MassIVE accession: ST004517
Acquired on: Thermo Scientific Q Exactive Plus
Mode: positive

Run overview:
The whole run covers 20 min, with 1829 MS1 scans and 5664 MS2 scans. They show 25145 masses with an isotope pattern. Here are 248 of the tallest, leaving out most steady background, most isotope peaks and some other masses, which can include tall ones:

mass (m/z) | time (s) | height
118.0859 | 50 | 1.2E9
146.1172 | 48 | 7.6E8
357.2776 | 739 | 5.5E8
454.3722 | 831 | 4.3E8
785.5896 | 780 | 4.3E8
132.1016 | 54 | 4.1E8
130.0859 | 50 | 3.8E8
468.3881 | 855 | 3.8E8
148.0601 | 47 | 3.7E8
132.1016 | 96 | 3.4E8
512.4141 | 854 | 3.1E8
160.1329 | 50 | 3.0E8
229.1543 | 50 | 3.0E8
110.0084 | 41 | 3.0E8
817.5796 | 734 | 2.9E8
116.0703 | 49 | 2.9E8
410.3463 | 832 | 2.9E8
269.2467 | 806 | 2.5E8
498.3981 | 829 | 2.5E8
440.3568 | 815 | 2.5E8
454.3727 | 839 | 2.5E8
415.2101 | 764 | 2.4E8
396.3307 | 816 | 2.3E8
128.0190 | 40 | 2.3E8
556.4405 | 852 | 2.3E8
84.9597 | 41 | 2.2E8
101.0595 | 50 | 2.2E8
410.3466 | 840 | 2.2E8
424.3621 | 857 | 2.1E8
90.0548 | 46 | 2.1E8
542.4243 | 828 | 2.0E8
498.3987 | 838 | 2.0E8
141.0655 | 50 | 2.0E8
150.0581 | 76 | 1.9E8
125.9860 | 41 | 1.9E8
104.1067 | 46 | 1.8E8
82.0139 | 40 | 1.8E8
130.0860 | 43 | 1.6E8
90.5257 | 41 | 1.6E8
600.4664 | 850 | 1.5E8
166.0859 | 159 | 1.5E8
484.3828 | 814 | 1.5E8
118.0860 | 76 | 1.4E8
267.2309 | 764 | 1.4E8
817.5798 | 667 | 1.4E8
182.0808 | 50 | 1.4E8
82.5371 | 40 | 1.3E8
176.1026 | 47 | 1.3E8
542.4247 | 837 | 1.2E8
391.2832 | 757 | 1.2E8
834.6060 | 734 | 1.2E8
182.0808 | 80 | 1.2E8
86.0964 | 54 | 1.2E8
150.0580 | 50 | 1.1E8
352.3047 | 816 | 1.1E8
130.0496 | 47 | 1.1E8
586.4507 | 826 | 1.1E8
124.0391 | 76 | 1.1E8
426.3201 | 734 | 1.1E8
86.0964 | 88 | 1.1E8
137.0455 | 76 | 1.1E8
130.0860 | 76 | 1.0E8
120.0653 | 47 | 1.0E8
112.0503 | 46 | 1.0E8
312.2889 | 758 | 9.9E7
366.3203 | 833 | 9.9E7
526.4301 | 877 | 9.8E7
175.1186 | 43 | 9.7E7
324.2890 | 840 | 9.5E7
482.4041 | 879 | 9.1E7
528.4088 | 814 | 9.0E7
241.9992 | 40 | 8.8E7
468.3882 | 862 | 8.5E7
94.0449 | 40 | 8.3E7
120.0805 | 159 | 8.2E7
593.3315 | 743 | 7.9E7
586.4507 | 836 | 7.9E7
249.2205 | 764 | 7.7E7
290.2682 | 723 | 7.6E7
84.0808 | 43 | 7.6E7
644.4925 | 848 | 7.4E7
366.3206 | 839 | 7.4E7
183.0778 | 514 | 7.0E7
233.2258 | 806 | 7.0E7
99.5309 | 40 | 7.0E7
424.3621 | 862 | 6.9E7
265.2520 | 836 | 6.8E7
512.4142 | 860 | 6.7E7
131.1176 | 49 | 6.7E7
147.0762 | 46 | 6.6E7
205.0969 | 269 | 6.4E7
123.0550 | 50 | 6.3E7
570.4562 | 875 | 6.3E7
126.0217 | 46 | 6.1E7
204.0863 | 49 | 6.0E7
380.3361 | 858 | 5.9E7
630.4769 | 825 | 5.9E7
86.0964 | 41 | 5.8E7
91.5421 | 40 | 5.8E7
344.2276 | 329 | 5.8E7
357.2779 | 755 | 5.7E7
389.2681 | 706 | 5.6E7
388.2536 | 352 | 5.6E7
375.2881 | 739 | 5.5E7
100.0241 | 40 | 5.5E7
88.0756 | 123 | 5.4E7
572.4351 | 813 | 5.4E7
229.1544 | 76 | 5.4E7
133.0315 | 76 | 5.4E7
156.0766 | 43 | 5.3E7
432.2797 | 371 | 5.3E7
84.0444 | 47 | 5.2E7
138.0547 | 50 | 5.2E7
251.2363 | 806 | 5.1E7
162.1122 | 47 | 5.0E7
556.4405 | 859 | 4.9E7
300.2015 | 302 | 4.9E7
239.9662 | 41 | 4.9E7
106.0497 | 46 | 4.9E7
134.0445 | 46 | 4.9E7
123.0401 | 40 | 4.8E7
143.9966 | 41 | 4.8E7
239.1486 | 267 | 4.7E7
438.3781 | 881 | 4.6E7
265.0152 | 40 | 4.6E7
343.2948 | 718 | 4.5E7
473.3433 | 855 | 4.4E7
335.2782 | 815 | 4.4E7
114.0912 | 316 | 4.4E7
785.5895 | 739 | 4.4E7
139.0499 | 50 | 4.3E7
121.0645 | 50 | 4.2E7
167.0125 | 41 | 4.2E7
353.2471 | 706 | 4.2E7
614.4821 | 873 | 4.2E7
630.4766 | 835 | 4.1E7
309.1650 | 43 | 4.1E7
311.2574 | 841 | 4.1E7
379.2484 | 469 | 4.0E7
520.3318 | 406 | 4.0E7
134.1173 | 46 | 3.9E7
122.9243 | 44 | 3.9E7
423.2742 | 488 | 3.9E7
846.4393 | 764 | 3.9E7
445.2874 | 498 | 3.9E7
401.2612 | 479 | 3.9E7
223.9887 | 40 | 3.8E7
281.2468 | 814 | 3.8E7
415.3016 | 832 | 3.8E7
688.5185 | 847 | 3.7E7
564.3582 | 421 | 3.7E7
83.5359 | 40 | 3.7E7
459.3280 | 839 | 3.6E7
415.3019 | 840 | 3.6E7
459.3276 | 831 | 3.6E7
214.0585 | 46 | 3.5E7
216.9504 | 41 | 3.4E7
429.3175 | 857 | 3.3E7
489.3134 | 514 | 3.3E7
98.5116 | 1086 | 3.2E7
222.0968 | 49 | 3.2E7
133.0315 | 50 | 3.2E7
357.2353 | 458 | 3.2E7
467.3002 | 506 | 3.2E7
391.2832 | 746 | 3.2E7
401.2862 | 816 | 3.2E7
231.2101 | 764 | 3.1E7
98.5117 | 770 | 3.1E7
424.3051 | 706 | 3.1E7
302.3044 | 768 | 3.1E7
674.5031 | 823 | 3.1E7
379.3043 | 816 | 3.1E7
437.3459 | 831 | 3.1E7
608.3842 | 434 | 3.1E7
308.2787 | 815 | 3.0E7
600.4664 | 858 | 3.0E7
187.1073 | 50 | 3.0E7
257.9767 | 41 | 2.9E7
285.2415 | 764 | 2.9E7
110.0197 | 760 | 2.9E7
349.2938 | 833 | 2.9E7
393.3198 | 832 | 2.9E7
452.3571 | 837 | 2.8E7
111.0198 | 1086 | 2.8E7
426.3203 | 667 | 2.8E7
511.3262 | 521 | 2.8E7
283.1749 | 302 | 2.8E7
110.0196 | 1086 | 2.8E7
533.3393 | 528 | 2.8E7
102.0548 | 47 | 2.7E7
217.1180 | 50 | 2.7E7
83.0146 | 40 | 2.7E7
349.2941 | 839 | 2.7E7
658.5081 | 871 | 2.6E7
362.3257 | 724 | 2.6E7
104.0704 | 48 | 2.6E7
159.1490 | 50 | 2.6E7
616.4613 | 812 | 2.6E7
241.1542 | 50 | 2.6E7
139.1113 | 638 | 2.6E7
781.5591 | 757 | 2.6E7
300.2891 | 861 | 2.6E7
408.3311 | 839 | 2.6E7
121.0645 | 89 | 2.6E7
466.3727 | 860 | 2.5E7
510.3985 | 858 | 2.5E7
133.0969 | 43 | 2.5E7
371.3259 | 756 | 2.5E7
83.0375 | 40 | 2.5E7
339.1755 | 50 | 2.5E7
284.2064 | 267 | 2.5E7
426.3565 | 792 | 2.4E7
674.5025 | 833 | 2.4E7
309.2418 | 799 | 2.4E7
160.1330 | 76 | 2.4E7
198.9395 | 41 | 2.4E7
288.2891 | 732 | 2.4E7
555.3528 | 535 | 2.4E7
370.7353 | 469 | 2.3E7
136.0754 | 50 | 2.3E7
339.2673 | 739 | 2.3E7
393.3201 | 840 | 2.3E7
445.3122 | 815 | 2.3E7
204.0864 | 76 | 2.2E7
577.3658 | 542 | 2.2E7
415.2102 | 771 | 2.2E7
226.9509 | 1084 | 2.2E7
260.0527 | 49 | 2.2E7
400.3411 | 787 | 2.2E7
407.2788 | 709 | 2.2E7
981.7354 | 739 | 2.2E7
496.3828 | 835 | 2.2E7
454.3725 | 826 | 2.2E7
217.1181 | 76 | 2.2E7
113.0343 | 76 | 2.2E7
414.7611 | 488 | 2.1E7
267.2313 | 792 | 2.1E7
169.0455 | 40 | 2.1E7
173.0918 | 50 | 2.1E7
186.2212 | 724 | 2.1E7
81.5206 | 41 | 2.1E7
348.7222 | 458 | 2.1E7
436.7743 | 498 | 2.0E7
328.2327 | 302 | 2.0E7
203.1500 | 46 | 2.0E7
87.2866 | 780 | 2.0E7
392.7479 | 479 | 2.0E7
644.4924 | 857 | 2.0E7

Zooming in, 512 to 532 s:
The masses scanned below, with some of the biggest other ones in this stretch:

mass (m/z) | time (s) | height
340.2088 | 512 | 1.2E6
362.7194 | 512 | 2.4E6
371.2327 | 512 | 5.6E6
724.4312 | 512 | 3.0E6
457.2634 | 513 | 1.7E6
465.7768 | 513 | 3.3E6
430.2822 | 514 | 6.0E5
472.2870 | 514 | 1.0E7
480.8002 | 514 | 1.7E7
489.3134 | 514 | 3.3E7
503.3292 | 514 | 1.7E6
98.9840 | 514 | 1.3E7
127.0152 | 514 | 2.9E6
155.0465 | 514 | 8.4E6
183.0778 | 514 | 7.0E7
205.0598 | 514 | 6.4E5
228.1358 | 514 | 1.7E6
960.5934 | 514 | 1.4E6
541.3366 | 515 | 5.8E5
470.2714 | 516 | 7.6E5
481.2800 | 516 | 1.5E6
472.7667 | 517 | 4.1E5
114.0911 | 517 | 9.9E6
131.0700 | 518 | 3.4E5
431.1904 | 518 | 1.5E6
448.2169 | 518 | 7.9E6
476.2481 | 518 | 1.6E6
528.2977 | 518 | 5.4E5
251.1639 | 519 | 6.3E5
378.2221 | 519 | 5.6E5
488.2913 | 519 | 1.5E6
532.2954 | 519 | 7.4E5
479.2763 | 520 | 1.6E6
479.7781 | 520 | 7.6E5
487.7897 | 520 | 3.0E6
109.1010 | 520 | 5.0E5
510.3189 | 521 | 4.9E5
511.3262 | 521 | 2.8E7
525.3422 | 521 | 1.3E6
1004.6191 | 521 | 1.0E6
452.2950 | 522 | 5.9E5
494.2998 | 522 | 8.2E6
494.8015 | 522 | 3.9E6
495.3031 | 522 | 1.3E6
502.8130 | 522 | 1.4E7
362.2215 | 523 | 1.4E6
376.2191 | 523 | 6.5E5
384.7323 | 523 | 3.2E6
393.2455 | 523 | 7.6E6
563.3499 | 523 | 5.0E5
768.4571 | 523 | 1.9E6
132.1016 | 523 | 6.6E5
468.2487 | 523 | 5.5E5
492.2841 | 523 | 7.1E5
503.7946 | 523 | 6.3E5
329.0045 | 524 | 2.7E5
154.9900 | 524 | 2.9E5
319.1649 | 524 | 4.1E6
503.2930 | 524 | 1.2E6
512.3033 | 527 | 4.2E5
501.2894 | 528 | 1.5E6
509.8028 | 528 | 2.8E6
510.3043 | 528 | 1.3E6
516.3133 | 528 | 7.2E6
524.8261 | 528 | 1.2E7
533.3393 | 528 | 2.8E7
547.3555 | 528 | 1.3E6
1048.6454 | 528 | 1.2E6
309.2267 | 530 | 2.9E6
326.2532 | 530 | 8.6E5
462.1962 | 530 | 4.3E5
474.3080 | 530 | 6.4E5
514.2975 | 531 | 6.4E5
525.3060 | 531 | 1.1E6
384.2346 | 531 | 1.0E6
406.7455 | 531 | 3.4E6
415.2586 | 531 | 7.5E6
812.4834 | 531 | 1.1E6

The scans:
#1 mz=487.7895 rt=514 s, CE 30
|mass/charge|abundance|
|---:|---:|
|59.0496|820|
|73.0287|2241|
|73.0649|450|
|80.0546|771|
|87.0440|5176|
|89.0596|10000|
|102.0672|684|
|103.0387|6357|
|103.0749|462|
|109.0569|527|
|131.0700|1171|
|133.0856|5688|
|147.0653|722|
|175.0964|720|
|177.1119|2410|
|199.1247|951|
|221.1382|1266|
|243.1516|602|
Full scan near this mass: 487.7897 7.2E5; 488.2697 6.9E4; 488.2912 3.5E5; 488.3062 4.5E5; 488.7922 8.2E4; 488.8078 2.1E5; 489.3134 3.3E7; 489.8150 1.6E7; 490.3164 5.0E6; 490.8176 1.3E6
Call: By mass alone: 131.0700 C6H11O3+, 103.0387 C4H7O3+, 89.0596 C4H9O2+, 87.0440 C4H7O2+, 73.0287 C3H5O2+, 59.0496 C3H7O+. No formula scored well. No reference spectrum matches. The spectrum may be mixed.

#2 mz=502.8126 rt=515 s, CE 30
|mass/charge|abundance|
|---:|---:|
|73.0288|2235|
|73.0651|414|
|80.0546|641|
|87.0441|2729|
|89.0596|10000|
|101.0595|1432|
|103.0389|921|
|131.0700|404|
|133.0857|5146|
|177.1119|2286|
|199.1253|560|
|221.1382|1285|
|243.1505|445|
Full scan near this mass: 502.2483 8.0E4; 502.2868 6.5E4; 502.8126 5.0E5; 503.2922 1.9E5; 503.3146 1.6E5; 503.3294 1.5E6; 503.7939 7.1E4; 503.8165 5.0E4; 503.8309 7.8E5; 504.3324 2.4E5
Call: By mass alone: 103.0389 C4H7O3+, 101.0595 C5H9O2+, 89.0596 C4H9O2+, 87.0441 C4H7O2+, 73.0288 C3H5O2+. No formula scored well. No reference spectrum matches. The spectrum may be mixed.

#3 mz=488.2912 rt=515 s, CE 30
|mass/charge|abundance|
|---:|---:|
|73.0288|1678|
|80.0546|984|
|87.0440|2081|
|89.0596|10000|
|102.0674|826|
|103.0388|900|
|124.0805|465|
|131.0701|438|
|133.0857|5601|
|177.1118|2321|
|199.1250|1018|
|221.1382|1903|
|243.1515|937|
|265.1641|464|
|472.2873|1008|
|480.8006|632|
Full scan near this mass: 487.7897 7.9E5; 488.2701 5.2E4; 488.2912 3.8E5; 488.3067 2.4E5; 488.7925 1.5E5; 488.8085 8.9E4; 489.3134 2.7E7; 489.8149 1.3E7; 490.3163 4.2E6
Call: By mass alone: 103.0388 C4H7O3+, 89.0596 C4H9O2+, 87.0440 C4H7O2+, 73.0288 C3H5O2+. No formula scored well. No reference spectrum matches. The spectrum may be mixed.

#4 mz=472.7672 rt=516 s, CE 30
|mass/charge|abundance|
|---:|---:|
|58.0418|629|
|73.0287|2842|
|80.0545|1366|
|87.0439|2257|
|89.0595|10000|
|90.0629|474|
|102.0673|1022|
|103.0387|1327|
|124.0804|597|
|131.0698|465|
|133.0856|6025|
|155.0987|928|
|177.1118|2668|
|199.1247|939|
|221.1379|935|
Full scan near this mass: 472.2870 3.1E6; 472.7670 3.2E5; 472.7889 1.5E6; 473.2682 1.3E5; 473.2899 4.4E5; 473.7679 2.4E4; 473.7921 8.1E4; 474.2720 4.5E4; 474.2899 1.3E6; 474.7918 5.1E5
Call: By mass alone: 103.0387 C4H7O3+, 89.0595 C4H9O2+, 87.0439 C4H7O2+, 73.0287 C3H5O2+. No formula scored well. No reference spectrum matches. The spectrum may be mixed.

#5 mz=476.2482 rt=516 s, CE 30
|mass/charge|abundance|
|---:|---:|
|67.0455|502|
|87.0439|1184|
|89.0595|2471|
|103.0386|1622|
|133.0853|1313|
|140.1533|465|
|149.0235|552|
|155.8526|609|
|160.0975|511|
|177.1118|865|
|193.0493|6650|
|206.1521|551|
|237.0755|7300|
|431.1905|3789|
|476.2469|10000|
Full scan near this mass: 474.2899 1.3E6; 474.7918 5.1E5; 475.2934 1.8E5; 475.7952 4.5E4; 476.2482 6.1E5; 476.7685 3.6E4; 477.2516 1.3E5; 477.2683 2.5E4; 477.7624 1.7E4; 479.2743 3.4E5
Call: Likely formula C22H34O10 ([M+NH4]+, ion C22H38NO10+). Estimated probability 0.74.
Peak formulas, by exact mass: 87.0439 C4H7O2+; 89.0595 C4H9O2+; 103.0386 C4H7O3+; 149.0235 C8H5O3+; 160.0975 C7H14NO3+; 177.1118 C8H17O4+; 193.0493 C10H9O4+; 237.0755 C12H13O5+; 431.1905 C20H31O10+ (C2H7N lost); 476.2469 C22H38NO10+ precursor

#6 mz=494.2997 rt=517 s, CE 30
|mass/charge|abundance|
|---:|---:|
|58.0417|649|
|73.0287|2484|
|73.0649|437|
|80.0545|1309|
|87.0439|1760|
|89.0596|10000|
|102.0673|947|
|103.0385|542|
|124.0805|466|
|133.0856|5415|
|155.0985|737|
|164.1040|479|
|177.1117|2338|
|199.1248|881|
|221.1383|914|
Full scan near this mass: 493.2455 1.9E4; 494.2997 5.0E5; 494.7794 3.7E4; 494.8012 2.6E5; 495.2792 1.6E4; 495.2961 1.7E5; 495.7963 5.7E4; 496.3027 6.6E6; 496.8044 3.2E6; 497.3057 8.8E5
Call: Reads as multiply charged ion. This ion alone may not settle the call. Estimated probability 0.90.

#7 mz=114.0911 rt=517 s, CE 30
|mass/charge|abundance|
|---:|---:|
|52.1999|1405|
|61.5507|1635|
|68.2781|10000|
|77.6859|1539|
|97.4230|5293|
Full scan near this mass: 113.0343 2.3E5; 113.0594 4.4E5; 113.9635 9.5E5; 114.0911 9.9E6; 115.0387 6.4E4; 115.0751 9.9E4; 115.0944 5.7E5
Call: Tentative composition C6H12NO+. A better scan would help confirm this. Much of the strong signal is not assigned to this ion.

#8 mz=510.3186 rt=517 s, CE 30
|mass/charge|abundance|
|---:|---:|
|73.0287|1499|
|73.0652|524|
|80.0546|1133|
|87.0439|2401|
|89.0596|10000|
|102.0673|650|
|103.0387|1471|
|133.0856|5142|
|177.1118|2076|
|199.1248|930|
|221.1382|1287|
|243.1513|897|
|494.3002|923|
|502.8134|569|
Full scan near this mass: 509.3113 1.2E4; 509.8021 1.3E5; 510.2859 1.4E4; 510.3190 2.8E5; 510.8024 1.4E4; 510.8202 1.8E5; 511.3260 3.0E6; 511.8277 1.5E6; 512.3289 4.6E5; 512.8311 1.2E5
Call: By mass alone: 103.0387 C4H7O3+, 89.0596 C4H9O2+, 87.0439 C4H7O2+, 73.0652 C4H9O+, 73.0287 C3H5O2+. No formula scored well. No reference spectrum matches. The spectrum may be mixed.

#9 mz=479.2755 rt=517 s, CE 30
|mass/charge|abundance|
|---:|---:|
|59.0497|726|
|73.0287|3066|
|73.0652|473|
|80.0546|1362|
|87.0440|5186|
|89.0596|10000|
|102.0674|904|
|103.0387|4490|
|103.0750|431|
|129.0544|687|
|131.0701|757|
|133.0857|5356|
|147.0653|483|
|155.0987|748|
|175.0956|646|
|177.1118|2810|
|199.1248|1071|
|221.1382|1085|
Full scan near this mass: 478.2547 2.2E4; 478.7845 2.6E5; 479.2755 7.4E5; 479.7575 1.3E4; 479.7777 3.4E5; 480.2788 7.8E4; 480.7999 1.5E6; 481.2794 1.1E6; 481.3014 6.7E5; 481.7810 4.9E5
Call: Tentative formulas, best first: C23H44O8P+, score 0.77; C24H44ClO7+, score 0.13. If right, neutral C23H43O8P, [M+H]+. Assuming C23H44O8P+: fragment formulas: 221.1382 C10H21O5+, 177.1118 C8H17O4+, 175.0956 C8H15O4+, 147.0653 C6H11O4+, 131.0701 C6H11O3+, 129.0544 C6H9O3+, 103.0750 C5H11O2+, 103.0387 C4H7O3+, 89.0596 C4H9O2+, 87.0440 C4H7O2+, 73.0652 C4H9O+, 73.0287 C3H5O2+, 59.0497 C3H7O+. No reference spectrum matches.

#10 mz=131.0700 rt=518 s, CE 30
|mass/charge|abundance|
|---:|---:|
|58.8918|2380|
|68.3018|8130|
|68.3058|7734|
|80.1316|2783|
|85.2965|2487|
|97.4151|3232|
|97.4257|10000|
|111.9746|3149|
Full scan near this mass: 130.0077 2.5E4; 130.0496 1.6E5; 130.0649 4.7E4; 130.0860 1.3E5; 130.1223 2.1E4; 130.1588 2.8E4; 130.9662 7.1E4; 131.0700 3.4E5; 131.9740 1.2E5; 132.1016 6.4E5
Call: Tentative composition C6H11O3+. This ion alone may not settle the call. Much of the strong signal is not assigned to this ion.

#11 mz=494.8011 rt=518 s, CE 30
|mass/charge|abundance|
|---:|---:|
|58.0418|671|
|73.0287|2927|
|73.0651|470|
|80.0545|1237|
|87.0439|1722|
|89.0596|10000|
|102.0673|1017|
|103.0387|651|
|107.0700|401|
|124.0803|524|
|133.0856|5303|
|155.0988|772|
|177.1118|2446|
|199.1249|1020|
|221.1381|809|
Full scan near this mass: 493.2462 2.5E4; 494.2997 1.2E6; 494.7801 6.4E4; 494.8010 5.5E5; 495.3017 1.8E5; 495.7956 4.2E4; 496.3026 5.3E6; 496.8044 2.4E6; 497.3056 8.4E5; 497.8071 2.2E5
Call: By mass alone: 103.0387 C4H7O3+, 89.0596 C4H9O2+, 87.0439 C4H7O2+, 73.0287 C3H5O2+. No formula scored well. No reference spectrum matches. The spectrum may be mixed.

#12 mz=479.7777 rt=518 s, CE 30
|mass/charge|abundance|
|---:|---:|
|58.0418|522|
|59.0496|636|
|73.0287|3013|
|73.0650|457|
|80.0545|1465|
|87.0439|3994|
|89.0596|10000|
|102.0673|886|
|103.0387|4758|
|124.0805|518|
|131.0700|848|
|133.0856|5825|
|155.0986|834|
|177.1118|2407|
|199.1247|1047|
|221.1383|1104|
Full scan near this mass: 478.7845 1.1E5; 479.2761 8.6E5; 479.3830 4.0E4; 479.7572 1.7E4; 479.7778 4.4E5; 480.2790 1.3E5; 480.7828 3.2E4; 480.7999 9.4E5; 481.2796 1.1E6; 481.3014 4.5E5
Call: By mass alone: 131.0700 C6H11O3+, 103.0387 C4H7O3+, 89.0596 C4H9O2+, 87.0439 C4H7O2+, 73.0287 C3H5O2+, 59.0496 C3H7O+. No formula scored well. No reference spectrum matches. The spectrum may be mixed.

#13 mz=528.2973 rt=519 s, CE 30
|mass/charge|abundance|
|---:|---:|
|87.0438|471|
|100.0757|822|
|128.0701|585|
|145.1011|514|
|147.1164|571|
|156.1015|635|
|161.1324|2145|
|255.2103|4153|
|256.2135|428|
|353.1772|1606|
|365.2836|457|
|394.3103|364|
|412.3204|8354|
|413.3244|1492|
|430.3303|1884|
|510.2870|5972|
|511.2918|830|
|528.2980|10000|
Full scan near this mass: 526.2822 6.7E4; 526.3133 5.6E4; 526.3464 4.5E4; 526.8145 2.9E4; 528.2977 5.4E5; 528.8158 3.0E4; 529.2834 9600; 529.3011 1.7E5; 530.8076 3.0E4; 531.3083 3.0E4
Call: Precursor loses H2O to 510.2870. By mass alone: 161.1324 C12H17+, 156.1015 C8H14NO2+, 147.1164 C11H15+, 145.1011 C11H13+, 128.0701 C6H10NO2+, 100.0757 C5H10NO+, 87.0438 C4H7O2+. No formula scored well. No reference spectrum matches.

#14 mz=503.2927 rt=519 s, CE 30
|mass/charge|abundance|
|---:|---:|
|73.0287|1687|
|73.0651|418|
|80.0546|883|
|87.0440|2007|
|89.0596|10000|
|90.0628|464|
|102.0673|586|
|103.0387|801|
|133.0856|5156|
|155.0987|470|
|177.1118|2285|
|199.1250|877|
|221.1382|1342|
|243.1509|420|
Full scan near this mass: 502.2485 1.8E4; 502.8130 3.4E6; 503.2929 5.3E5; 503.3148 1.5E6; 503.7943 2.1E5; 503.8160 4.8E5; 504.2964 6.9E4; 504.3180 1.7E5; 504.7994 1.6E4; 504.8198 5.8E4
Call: By mass alone: 103.0387 C4H7O3+, 89.0596 C4H9O2+, 87.0440 C4H7O2+, 73.0287 C3H5O2+. No formula scored well. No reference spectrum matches. The spectrum may be mixed.

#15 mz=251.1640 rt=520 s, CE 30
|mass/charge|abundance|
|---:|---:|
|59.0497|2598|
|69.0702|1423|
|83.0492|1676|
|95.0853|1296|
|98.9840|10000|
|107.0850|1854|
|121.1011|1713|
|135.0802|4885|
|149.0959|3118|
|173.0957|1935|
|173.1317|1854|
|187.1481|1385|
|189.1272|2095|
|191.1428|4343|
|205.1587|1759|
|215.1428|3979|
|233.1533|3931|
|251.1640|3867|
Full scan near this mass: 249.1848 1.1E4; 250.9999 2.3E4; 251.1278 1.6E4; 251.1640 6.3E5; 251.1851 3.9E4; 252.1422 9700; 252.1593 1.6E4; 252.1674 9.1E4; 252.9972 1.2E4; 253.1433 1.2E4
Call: Likely formula C15H22O3 ([M+H]+, ion C15H23O3+). Estimated probability 0.83.
Peak formulas, by exact mass: 59.0497 C3H7O+; 69.0702 C5H9+; 83.0492 C5H7O+; 95.0853 C7H11+; 107.0850 C8H11+; 121.1011 C9H13+; 135.0802 C9H11O+; 149.0959 C10H13O+; 173.0957 C12H13O+; 173.1317 C13H17+ (C2H6O3 lost); 187.1481 C14H19+ (CH2O2 + H2O lost); 189.1272 C13H17O+ (C2H6O2 lost); 191.1428 C13H19O+ (C2H4O2 lost); 205.1587 C14H21O+ (CH2O2 lost); 215.1428 C15H19O+ (2 H2O lost); 233.1533 C15H21O2+ (H2O lost); 251.1640 C15H23O3+ precursor

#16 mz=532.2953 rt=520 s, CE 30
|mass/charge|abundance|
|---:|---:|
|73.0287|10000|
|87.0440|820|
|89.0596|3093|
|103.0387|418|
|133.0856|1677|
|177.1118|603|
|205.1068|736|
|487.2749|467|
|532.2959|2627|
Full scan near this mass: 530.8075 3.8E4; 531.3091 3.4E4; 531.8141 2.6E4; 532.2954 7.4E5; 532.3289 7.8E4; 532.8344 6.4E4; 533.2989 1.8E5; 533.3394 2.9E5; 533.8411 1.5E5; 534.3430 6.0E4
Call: Likely formula C22H42O13 ([M+NH4]+, ion C22H46NO13+). Estimated probability 0.71. Likely class: Carboxylic acids and derivatives.
Structure candidates for C22H42O13 [M+NH4]+, most likely first: O=C(O)CCOCCOCCOCCOCCOCCOCCOCCOCCOCCC(=O)O, p=0.18; O=COCCOCCOCCOCCOCCOCCOCCOCCOCCOCCOC=O (in silico), p=0.09; O=CC(=O)OCCOCCOCCOCCOCCOCCOCCOCCOCCOCCO (in silico), p=0.03; other, p=0.70
Peak formulas, by exact mass: 73.0287 C3H5O2+; 87.0440 C4H7O2+; 89.0596 C4H9O2+; 103.0387 C4H7O3+; 177.1118 C8H17O4+; 205.1068 C9H17O5+; 487.2749 C21H43O12+ (CH3NO lost); 532.2959 C22H46NO13+ precursor

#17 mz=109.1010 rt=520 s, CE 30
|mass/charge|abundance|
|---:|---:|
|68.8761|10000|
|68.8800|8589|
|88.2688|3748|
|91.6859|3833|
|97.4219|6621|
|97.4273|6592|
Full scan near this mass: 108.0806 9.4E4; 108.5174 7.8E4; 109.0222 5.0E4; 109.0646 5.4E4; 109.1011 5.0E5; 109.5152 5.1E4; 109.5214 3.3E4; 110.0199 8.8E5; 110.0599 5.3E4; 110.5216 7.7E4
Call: Tentative composition C8H13+. May be an in-source fragment. Much of the strong signal is not assigned to this ion.

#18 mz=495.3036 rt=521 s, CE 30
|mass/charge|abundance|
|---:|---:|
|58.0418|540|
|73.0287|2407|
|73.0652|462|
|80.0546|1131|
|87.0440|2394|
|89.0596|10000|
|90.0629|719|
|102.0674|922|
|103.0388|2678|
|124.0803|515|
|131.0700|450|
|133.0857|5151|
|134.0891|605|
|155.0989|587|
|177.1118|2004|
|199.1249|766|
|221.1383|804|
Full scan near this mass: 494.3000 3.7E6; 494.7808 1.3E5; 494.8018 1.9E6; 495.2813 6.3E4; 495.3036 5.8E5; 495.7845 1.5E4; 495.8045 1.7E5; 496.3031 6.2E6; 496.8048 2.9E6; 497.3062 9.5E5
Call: By mass alone: 103.0388 C4H7O3+, 89.0596 C4H9O2+, 87.0440 C4H7O2+, 73.0287 C3H5O2+. No formula scored well. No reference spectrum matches. The spectrum may be mixed.

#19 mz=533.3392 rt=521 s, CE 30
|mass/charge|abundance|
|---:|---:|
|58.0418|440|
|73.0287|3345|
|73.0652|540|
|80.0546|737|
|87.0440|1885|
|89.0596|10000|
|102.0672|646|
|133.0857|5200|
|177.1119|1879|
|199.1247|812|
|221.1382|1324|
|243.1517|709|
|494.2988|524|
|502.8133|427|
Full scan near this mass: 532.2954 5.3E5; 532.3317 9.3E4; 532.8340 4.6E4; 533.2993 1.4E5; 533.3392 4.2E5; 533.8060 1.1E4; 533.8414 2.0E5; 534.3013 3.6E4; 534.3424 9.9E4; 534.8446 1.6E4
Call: By mass alone: 89.0596 C4H9O2+, 87.0440 C4H7O2+, 73.0652 C4H9O+, 73.0287 C3H5O2+. No formula scored well. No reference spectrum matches.

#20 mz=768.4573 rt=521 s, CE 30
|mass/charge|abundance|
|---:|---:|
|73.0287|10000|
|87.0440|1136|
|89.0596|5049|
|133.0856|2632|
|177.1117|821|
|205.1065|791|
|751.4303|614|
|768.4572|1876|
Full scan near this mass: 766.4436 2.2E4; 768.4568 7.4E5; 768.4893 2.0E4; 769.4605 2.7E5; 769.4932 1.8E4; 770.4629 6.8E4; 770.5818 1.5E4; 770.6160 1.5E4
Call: Likely formula C33H66O18 ([M+NH4]+, ion C33H70NO18+). Estimated probability 0.77.
Structure candidates for C33H66O18 [M+NH4]+, most likely first: O=C(O)CCOCCOCCOCCOCCOCCOCCOCCOCCOCCOCCOCCOCCOCCOCCOCCO, p=0.20; COC(=O)COCCOCCOCCOCCOCCOCCOCCOCCOCCOCCOCCOCCOCCOCCOCCO, p=0.11; O=COCCOCCOCCOCCOCCOCCOCCOCCOCCOCCOCCOCCOCCOCCOCCOCCO (in silico), p=0.09; other, p=0.60
Peak formulas, by exact mass: 73.0287 C3H5O2+; 87.0440 C4H7O2+; 89.0596 C4H9O2+; 177.1117 C8H17O4+; 205.1065 C9H17O5+; 751.4303 C33H67O18+ (NH3 lost); 768.4572 C33H70NO18+ precursor

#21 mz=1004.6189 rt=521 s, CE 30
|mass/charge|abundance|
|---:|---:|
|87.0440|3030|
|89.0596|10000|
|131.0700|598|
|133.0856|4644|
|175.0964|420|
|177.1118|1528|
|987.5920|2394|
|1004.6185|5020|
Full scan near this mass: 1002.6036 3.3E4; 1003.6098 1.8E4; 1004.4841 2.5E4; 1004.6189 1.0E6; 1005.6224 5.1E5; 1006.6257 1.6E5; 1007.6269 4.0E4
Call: Likely OCCOCCOCCOCCOCCOCCOCCOCCOCCOCCOCCOCCOCCOCCOCCOCCOCCOCCOCCOCCOCCOCCO (C44H90O23, [M+NH4]+). Estimated probability 0.73. Likely class: Organooxygen compounds.
Structure candidates for C44H90O23 [M+NH4]+, most likely first: OCCOCCOCCOCCOCCOCCOCCOCCOCCOCCOCCOCCOCCOCCOCCOCCOCCOCCOCCOCCOCCOCCO, p=0.73; other, p=0.27
Peak formulas, by exact mass: 87.0440 C4H7O2+; 89.0596 C4H9O2+ from *CCOCCO; 131.0700 C6H11O3+; 175.0964 C8H15O4+; 177.1118 C8H17O4+ from *CCOCCOCCOCCO; 987.5920 C44H91O23+ (NH3 lost); 1004.6185 C44H94NO23+ precursor

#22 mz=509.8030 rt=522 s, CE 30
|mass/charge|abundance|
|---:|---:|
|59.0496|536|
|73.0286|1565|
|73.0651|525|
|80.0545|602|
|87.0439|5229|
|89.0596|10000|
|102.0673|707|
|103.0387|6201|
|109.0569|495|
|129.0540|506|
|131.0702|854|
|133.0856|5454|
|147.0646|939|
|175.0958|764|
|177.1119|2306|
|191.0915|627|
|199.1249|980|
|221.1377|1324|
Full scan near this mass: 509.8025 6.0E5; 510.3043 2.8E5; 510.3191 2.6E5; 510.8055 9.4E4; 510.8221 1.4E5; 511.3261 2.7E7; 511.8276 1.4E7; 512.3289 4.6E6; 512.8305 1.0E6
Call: By mass alone: 131.0702 C6H11O3+, 103.0387 C4H7O3+, 89.0596 C4H9O2+, 87.0439 C4H7O2+, 73.0651 C4H9O+, 73.0286 C3H5O2+, 59.0496 C3H7O+. No formula scored well. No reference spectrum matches.

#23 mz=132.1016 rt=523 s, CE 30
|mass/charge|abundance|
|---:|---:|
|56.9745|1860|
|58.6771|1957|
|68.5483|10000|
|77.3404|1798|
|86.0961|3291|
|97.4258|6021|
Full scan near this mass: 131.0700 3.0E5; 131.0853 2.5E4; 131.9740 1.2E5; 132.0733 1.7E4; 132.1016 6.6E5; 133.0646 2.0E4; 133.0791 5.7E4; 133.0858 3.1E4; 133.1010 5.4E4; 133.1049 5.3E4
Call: Composition C6H14NO2+; not identified further. A better scan would help confirm this. Much of the strong signal is not assigned to this ion.

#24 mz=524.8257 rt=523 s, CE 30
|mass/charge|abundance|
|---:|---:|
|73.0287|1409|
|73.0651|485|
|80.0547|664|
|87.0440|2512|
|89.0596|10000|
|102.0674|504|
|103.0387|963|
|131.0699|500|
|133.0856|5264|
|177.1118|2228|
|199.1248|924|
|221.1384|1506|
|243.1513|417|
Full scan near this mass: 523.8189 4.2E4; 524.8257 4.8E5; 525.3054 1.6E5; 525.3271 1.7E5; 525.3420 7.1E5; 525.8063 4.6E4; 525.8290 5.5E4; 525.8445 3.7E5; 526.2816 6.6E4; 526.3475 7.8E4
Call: Reads as multiply charged ion. This ion alone may not settle the call. Estimated probability 0.90. The spectrum may be mixed.

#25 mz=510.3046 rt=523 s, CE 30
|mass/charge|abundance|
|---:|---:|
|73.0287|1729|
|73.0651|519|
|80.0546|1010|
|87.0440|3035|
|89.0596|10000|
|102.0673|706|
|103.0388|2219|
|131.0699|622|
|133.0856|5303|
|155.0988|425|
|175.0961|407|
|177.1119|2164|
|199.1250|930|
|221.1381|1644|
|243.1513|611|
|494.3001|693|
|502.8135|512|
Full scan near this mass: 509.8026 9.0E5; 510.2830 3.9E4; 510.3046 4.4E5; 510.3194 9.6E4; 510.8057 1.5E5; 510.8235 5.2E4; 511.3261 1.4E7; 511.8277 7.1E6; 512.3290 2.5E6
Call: Tentative formulas, best first: C27H44NO8+, score 0.51. Assuming C27H44NO8+: fragments: 175.0961 C8H15O4+, 131.0699 C6H11O3+, 103.0388 C4H7O3+, 87.0440 C4H7O2+, 73.0651 C4H9O+, 73.0287 C3H5O2+. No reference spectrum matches. The spectrum may be mixed.

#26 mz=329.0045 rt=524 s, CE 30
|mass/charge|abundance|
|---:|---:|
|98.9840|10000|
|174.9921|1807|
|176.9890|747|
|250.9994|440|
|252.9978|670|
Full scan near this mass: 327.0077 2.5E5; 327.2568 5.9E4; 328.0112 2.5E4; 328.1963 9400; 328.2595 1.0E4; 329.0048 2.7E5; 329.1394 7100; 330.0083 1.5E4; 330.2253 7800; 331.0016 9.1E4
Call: Tentative composition C9H19Cl3O4P+. What was isolated is the M+2 isotope of that ion. Estimated probability 0.77.

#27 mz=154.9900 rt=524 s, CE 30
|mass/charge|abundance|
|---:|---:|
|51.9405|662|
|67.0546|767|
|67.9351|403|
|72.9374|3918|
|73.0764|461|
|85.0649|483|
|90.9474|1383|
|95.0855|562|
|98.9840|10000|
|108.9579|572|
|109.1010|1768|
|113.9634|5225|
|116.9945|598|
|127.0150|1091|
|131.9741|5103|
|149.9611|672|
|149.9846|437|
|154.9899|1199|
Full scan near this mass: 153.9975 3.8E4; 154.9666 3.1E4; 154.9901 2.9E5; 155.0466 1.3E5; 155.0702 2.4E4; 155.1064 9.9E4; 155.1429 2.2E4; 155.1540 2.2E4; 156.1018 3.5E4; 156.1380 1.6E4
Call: Reads as inorganic or metal-containing ion. Estimated probability 0.80. The spectrum may be mixed.

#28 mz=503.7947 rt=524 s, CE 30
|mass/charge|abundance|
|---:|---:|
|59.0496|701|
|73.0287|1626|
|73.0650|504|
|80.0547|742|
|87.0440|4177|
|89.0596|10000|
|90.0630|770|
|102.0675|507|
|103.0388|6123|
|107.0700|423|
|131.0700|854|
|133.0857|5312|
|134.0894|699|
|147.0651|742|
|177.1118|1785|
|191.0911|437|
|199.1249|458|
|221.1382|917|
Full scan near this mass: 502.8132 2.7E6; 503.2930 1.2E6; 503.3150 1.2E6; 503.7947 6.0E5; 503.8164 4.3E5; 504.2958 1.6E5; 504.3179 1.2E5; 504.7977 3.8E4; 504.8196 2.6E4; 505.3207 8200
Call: By mass alone: 147.0651 C6H11O4+, 131.0700 C6H11O3+, 103.0388 C4H7O3+, 89.0596 C4H9O2+, 87.0440 C4H7O2+, 73.0650 C4H9O+, 73.0287 C3H5O2+, 59.0496 C3H7O+. No formula scored well. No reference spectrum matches. The spectrum may be mixed.

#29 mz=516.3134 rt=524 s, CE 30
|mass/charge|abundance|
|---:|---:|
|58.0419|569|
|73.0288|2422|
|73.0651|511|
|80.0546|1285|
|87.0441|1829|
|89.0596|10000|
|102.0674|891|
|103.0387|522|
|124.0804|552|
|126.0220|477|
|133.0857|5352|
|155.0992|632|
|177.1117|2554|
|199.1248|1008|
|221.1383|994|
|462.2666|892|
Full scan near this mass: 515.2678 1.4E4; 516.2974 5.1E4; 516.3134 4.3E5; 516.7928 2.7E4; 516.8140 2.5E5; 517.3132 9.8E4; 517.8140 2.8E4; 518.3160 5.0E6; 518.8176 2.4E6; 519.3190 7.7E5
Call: Reads as multiply charged ion. This ion alone may not settle the call. Estimated probability 0.90.

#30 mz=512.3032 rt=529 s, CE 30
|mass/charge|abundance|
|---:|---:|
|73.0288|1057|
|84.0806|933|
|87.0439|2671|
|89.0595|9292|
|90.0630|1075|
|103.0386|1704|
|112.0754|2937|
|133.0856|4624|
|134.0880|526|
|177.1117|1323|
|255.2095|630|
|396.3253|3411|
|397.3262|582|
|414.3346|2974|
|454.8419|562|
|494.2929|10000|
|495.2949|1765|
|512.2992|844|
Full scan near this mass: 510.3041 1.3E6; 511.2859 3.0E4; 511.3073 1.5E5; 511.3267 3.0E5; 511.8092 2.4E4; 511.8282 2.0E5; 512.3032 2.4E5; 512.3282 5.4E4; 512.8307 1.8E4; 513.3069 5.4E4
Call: Tentative composition C21H47NNaO11+. This ion alone may not settle the call. Estimated probability 0.79. The spectrum may be mixed.
Peak formulas, by exact mass: 73.0288 C3H5O2+; 84.0806 C5H10N+; 87.0439 C4H7O2+; 89.0595 C4H9O2+; 103.0386 C4H7O3+; 112.0754 C6H10NO+; 177.1117 C8H17O4+; 255.2095 C19H27+; 494.2929 C21H45NNaO10+ (H2O lost); 512.2992 C21H47NNaO11+ precursor

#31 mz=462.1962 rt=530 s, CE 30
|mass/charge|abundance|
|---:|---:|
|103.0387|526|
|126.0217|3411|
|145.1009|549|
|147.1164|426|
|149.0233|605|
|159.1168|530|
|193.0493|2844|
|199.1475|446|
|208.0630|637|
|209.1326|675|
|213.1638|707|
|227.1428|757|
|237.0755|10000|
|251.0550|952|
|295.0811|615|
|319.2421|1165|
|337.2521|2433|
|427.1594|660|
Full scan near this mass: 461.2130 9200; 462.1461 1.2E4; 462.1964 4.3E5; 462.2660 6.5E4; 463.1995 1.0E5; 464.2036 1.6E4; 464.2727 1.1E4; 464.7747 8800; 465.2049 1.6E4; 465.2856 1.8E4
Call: By mass alone: 159.1168 C12H15+, 145.1009 C11H13+, 103.0387 C4H7O3+. No formula scored well. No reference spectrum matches.

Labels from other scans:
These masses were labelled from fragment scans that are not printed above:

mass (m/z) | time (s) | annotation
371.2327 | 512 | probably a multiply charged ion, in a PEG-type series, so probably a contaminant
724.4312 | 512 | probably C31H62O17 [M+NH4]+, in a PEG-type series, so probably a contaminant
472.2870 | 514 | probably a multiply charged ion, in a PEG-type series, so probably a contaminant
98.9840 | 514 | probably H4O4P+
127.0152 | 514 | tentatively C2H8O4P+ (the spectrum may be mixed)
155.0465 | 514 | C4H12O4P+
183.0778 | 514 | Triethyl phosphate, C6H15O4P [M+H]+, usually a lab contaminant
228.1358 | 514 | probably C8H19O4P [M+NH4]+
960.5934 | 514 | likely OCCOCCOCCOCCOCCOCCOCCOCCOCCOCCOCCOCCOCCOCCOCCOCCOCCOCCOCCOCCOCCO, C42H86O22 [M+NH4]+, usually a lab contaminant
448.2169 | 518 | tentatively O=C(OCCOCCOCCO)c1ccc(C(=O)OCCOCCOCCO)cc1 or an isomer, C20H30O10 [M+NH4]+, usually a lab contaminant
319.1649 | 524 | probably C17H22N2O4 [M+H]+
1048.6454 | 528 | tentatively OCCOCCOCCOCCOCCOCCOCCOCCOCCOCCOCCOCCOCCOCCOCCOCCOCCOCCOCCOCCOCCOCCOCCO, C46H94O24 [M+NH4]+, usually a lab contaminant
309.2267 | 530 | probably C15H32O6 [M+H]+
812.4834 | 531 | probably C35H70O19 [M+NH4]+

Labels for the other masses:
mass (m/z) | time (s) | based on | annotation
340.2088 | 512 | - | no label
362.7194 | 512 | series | probably an ethoxylated polymer, in a series with steps of C2H4O
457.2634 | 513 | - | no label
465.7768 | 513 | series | probably an ethoxylated polymer, in a series with steps of C2H4O
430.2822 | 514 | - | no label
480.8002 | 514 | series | probably an ethoxylated polymer, in a series with steps of C2H4O
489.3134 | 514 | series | probably an ethoxylated polymer, in a series with steps of C2H4O
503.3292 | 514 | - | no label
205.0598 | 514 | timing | probably [M+Na]+ of the molecule that gives 183.0778 (Triethyl phosphate), usually a lab contaminant
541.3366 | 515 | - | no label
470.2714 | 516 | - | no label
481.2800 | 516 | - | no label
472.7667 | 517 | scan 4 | no label
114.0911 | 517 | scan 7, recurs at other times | tentatively C6H12NO+ (the spectrum may be mixed) (perhaps background, or a peak's tail)
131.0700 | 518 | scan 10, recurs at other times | tentatively C6H11O3+ (the spectrum may be mixed) (perhaps background, or a peak's tail)
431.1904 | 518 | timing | probably [M+H]+ of the molecule that gives 448.2169 (tentatively O=C(OCCOCCOCCO)c1ccc(C(=O)OCCOCCOCCO)cc1 or an isomer), usually a lab contaminant
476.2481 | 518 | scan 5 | probably C22H34O10 [M+NH4]+
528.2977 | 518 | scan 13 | no label
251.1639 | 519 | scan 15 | probably C15H22O3 [M+H]+
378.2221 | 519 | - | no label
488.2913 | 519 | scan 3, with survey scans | probably an isotope peak of 487.7897
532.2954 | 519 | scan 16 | probably C22H42O13 [M+NH4]+
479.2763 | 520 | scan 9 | no label
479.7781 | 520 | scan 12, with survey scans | probably an isotope peak of 479.2763
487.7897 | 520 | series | probably an ethoxylated polymer, in a series with steps of C2H4O
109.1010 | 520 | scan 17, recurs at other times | tentatively C8H13+ (the spectrum may be mixed) (perhaps background, or a peak's tail)
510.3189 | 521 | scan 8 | no label
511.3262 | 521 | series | probably an ethoxylated polymer, in a series with steps of C2H4O
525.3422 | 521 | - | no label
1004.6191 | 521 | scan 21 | likely OCCOCCOCCOCCOCCOCCOCCOCCOCCOCCOCCOCCOCCOCCOCCOCCOCCOCCOCCOCCOCCOCCO, C44H90O23 [M+NH4]+, usually a lab contaminant
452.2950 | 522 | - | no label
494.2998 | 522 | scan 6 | probably a multiply charged ion, in a PEG-type series, so probably a contaminant
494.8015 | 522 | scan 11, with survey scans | probably an isotope peak of 494.2998
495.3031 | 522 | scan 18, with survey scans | probably an isotope peak of 494.2998
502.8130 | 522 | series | probably an ethoxylated polymer, in a series with steps of C2H4O
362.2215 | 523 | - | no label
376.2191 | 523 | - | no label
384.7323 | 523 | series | probably an ethoxylated polymer, in a series with steps of C2H4O
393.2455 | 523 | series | probably an ethoxylated polymer, in a series with steps of C2H4O
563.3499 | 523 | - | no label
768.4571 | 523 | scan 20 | probably C33H66O18 [M+NH4]+
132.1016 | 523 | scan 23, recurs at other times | probably C6H14NO2+ (the spectrum may be mixed) (perhaps background, or a peak's tail)
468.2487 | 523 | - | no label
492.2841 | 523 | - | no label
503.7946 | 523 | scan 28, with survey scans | probably an isotope peak of 503.2930
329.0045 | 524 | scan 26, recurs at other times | perhaps an isotope peak of C9H19Cl3O4P+ (perhaps background, or a peak's tail)
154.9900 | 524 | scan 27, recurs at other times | probably an inorganic or metal-containing ion (perhaps background, or a peak's tail)
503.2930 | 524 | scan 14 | no label
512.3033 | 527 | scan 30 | tentatively C21H47NNaO11+ (the spectrum may be mixed)
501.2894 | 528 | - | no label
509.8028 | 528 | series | probably an ethoxylated polymer, in a series with steps of C2H4O
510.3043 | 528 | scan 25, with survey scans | probably an isotope peak of 509.8028
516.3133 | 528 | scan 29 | probably a multiply charged ion, in a PEG-type series, so probably a contaminant
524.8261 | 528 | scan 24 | probably a multiply charged ion, in a PEG-type series, so probably a contaminant
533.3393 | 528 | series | probably an ethoxylated polymer, in a series with steps of C2H4O
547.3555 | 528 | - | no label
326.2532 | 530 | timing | probably [M+NH4]+ of the molecule that gives 309.2267 (C15H32O6)
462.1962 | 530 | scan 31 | no label
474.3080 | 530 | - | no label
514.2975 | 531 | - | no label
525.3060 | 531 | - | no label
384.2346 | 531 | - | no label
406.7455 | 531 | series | probably an ethoxylated polymer, in a series with steps of C2H4O
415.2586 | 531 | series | probably an ethoxylated polymer, in a series with steps of C2H4O

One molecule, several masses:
- At 514 s, 2 masses probably come from one molecule, Triethyl phosphate (C6H15O4P), usually a lab contaminant: 183.0778 [M+H]+ and 205.0598 [M+Na]+.
- At 518 s, 2 masses probably come from one molecule, tentatively O=C(OCCOCCOCCO)c1ccc(C(=O)OCCOCCOCCO)cc1 or an isomer (C20H30O10), usually a lab contaminant: 448.2169 [M+NH4]+ and 431.1904 [M+H]+.
- At 530 s, 2 masses probably come from one molecule, C15H32O6: 309.2267 [M+H]+ and 326.2532 [M+NH4]+.